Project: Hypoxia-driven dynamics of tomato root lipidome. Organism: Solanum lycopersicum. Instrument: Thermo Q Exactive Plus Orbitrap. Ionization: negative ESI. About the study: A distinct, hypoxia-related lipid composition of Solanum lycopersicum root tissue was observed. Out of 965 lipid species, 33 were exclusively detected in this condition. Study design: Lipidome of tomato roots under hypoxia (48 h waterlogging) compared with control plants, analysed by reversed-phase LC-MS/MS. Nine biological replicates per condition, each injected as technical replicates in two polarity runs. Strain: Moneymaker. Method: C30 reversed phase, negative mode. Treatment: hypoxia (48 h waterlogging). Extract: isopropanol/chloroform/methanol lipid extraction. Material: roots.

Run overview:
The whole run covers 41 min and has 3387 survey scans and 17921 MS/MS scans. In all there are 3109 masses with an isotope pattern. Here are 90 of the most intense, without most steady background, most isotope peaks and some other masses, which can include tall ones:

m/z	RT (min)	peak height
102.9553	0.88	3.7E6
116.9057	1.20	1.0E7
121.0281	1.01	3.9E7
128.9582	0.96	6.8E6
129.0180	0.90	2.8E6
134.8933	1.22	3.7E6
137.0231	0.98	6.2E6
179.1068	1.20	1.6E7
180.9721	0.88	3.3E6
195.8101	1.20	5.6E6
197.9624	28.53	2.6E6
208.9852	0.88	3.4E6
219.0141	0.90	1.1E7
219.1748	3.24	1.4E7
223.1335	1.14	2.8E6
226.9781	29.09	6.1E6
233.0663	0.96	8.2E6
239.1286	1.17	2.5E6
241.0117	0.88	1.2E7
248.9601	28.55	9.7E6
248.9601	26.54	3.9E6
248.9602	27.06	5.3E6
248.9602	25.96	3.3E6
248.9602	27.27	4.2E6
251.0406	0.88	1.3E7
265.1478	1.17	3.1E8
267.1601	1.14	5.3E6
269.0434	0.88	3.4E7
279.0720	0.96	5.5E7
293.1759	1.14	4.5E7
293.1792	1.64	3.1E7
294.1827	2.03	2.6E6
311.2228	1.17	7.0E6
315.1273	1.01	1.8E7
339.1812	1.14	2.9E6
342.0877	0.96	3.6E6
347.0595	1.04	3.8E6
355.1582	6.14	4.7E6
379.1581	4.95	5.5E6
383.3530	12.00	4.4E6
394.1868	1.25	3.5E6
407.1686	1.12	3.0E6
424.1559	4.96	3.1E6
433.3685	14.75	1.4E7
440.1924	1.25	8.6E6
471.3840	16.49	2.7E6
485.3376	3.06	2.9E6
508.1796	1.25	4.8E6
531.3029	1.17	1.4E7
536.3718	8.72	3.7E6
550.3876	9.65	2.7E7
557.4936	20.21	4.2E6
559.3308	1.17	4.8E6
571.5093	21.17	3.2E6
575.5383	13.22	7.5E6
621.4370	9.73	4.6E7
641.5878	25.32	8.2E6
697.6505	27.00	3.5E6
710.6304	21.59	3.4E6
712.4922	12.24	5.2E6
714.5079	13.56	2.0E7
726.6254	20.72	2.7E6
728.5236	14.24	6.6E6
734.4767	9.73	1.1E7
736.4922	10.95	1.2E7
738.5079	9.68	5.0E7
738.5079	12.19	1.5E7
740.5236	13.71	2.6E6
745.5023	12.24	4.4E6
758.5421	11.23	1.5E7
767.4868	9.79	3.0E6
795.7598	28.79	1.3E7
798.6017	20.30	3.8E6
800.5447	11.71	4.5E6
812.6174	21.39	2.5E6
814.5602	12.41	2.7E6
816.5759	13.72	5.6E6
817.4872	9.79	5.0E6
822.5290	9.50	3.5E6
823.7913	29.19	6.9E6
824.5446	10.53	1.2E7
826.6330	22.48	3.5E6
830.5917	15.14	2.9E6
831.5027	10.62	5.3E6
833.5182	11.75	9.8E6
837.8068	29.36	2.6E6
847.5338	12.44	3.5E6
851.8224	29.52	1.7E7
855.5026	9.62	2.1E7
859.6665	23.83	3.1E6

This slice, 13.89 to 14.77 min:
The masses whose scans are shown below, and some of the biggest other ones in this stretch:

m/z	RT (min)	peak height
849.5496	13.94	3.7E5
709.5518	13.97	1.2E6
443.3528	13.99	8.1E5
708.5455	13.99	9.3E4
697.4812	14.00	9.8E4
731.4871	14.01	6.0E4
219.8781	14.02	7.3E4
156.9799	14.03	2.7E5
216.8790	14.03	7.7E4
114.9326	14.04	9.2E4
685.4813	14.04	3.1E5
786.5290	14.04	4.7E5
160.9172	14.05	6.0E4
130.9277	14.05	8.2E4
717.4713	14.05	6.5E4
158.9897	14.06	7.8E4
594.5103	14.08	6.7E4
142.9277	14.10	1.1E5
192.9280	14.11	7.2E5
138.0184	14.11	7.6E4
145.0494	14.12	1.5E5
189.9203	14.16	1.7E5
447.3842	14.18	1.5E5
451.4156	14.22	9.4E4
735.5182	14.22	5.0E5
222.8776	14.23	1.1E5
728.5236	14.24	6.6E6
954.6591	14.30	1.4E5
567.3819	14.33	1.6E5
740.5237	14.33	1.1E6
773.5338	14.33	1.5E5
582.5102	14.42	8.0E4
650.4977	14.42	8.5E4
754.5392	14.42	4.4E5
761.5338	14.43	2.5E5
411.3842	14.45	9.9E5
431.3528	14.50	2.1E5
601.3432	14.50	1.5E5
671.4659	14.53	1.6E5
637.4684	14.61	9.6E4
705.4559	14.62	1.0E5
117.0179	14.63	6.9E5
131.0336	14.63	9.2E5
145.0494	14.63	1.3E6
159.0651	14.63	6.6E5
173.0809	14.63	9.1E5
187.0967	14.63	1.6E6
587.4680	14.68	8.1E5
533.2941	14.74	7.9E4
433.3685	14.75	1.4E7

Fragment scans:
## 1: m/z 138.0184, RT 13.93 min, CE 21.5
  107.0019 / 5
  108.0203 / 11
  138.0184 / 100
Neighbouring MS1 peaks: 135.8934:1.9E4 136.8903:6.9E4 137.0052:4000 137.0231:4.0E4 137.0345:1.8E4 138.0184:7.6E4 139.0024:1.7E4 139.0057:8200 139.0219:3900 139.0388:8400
Likely inorganic or metal-containing ion. A better scan would help confirm this. (p = 0.78)

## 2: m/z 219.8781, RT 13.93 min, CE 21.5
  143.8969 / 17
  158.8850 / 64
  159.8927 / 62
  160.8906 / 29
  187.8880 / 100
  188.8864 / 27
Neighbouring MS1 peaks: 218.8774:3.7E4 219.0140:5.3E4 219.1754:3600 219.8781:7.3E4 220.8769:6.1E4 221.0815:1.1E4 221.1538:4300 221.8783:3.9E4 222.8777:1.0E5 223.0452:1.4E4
Likely inorganic or metal-containing ion. (p = 0.80)

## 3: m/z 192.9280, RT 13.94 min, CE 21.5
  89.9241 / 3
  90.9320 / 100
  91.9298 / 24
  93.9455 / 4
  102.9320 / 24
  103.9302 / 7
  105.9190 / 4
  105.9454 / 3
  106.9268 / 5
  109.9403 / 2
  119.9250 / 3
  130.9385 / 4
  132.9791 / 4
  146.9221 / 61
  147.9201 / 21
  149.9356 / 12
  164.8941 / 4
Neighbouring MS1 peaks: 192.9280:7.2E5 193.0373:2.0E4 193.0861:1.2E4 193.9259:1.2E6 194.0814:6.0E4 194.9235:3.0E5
Likely inorganic or metal-containing ion. (p = 0.80)

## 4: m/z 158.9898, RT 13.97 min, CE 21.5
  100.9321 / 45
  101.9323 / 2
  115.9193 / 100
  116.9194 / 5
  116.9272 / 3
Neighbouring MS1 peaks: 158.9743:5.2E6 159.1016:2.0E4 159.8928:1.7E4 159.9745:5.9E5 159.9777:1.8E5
Likely inorganic or metal-containing ion. (p = 0.80) The spectrum may be mixed.

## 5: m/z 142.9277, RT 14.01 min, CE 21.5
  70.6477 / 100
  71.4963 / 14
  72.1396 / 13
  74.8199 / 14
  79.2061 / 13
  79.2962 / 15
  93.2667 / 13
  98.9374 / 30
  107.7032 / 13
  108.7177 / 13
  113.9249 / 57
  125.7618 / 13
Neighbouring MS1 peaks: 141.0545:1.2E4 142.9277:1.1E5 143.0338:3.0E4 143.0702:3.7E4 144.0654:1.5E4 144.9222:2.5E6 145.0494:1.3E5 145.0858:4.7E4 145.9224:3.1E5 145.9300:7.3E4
Likely inorganic or metal-containing ion. A better scan would help confirm this. (p = 0.78)

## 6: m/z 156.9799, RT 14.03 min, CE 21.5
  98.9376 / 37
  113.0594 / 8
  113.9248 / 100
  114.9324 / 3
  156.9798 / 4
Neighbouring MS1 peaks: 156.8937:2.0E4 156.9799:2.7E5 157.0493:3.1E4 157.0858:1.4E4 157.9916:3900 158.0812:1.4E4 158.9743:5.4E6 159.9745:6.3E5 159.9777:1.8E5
Likely inorganic or metal-containing ion. (p = 0.80)

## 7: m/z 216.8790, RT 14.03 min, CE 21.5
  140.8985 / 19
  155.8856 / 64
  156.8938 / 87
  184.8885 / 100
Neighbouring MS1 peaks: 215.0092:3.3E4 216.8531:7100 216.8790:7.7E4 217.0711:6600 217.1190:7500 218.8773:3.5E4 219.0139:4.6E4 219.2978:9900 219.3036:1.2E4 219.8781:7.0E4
Likely inorganic or metal-containing ion. (p = 0.80)

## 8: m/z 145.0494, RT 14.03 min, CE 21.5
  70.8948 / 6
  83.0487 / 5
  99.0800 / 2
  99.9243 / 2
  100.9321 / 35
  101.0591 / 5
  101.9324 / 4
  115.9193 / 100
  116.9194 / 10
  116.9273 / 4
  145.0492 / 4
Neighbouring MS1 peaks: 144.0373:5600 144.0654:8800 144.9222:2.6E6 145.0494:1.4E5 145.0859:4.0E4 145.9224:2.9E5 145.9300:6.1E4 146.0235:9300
Likely inorganic or metal-containing ion. (p = 0.80) The spectrum may be mixed.

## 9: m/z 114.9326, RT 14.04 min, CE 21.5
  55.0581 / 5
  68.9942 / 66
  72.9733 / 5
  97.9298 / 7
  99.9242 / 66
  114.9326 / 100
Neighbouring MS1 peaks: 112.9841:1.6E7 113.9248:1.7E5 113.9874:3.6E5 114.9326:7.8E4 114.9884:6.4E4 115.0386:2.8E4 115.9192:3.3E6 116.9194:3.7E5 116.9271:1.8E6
Likely inorganic or metal-containing ion. A better scan would help confirm this. (p = 0.78) The spectrum may be mixed.

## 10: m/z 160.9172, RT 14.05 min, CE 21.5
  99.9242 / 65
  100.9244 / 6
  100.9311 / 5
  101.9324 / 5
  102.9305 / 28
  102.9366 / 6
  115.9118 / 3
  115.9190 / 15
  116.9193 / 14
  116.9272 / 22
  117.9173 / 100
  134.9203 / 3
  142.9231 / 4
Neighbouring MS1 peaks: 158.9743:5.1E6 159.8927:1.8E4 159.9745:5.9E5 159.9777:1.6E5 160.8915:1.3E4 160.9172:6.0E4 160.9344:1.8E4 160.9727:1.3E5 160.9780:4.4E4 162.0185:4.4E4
Likely inorganic or metal-containing ion. (p = 0.80) The spectrum may be mixed.

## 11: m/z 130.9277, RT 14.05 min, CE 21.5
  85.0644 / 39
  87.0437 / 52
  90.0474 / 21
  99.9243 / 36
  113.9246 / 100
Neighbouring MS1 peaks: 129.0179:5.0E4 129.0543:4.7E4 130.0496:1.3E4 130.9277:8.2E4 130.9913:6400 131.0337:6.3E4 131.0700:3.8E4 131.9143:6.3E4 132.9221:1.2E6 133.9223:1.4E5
Likely inorganic or metal-containing ion. (p = 0.80) The spectrum may be mixed.

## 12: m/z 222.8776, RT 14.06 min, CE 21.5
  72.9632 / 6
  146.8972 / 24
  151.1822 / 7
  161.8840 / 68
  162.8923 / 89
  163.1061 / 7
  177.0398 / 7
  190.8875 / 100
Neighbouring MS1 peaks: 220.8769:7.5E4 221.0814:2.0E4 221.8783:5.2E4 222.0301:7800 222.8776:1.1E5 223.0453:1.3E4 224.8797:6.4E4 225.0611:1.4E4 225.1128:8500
Likely inorganic or metal-containing ion. (p = 0.80)

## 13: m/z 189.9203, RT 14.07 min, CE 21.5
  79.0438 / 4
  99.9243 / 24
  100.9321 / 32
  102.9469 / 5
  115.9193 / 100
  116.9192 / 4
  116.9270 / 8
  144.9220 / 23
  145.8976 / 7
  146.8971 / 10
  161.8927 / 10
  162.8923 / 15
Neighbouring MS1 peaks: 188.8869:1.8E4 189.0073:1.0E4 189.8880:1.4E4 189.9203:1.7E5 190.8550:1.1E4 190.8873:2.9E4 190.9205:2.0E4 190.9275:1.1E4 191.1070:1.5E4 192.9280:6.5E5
Likely inorganic or metal-containing ion. (p = 0.80)

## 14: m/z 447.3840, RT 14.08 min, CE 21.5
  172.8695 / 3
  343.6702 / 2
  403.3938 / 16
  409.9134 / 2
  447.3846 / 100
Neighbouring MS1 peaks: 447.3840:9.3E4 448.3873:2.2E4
Composition C29H51O3-; not identified further. (p = 0.94).
Annotated peaks:
403.3938 = C28H51O- loss of CO2
447.3846 = C29H51O3- (precursor)

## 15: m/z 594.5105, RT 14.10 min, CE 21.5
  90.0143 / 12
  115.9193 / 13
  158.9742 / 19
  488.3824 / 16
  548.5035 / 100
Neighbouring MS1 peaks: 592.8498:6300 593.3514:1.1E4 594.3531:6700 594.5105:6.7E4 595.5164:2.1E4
Composition C36H68NO5-; not identified further. (p = 0.92).
Annotated peaks:
548.5035 = C35H66NO3- loss of CH2O2

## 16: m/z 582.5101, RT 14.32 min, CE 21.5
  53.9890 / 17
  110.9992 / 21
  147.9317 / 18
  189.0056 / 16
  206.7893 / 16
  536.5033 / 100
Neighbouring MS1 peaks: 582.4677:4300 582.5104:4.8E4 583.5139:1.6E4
Composition C35H68NO5-; not identified further. (p = 0.98).
Annotated peaks:
536.5033 = C34H66NO3- loss of CH2O2

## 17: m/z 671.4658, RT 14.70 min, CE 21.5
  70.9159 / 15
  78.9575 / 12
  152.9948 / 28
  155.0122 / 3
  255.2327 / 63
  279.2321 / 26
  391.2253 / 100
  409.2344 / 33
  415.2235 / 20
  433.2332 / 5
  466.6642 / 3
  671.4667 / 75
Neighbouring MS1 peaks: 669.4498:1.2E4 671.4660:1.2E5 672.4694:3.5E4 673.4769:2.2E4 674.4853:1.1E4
[M-H]- of PA 16:0_18:2, C37H69O8P (rule-based lipid annotation).
Annotated peaks:
152.9948 = C3H6O5P-
255.2327 = C16H31O2-
279.2321 = C18H31O2-
391.2253 = C19H36O6P-
409.2344 = C19H38O7P-
671.4667 = C37H68O8P- (precursor)

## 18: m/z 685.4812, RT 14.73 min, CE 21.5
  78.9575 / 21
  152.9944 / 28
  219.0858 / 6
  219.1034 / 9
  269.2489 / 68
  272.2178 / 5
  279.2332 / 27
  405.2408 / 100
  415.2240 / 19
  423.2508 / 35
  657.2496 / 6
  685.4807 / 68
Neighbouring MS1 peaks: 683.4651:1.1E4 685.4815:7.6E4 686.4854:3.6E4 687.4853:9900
Fragments are those of a phosphatidic acid. Mass fits PA 17:0_18:2, C38H71O8P, as [M-H]-.
Annotated peaks:
269.2489 = C17H33O2-
279.2332 = C18H31O2-
405.2408 = C20H38O6P-
415.2240 = C21H36O6P-
423.2508 = C20H40O7P-
685.4807 = C38H70O8P- (precursor)

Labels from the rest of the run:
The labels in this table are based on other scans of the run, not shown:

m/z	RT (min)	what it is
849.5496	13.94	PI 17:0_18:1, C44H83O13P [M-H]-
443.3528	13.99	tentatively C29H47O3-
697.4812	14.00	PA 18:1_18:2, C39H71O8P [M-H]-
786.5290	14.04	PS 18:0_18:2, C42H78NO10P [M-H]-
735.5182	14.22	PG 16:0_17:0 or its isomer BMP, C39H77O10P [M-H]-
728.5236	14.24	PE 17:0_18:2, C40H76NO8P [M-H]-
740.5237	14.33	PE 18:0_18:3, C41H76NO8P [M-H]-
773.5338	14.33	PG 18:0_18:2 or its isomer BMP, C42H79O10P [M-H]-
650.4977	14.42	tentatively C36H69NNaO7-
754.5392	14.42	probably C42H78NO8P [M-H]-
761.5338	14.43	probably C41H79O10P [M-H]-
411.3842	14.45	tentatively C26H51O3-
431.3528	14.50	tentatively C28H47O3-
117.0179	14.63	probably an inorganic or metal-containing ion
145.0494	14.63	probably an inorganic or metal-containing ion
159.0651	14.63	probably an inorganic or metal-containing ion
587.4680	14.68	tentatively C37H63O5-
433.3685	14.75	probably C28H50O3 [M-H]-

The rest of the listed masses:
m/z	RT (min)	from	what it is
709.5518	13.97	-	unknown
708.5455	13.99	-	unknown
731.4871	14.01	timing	probably [M+HCOO]- of the molecule that gives 685.4813 (PA 17:0_18:2)
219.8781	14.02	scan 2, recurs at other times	probably an inorganic or metal-containing ion (perhaps background, or a peak's tail)
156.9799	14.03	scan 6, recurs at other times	probably an inorganic or metal-containing ion (perhaps background, or a peak's tail)
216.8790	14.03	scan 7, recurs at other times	probably an inorganic or metal-containing ion (perhaps background, or a peak's tail)
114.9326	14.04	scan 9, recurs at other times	probably an inorganic or metal-containing ion (perhaps background, or a peak's tail)
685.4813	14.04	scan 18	PA 17:0_18:2, C38H71O8P [M-H]-
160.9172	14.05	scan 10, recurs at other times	probably an inorganic or metal-containing ion (perhaps background, or a peak's tail)
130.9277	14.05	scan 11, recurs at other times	probably an inorganic or metal-containing ion (perhaps background, or a peak's tail)
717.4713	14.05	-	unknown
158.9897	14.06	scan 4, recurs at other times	probably an inorganic or metal-containing ion (perhaps background, or a peak's tail)
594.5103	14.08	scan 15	C36H68NO5-
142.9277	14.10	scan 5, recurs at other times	probably an inorganic or metal-containing ion (perhaps background, or a peak's tail)
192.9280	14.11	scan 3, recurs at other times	probably an inorganic or metal-containing ion (perhaps background, or a peak's tail)
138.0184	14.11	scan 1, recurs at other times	probably an inorganic or metal-containing ion (perhaps background, or a peak's tail)
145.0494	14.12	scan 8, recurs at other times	probably an inorganic or metal-containing ion (perhaps background, or a peak's tail)
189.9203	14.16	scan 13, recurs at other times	probably an inorganic or metal-containing ion (perhaps background, or a peak's tail)
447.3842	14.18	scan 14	C29H51O3-
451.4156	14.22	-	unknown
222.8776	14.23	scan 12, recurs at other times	probably an inorganic or metal-containing ion (perhaps background, or a peak's tail)
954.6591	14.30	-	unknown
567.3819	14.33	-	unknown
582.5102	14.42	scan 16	C35H68NO5-
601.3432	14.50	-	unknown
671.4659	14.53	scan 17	PA 16:0_18:2, C37H69O8P [M-H]-
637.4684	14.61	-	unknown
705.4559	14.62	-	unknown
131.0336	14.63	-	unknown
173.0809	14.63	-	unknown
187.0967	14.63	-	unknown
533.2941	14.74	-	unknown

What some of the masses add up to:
- At 14.04 min, 2 masses probably come from one molecule, PA 17:0_18:2 (C38H71O8P): 685.4813 [M-H]- and 731.4871 [M+HCOO]-.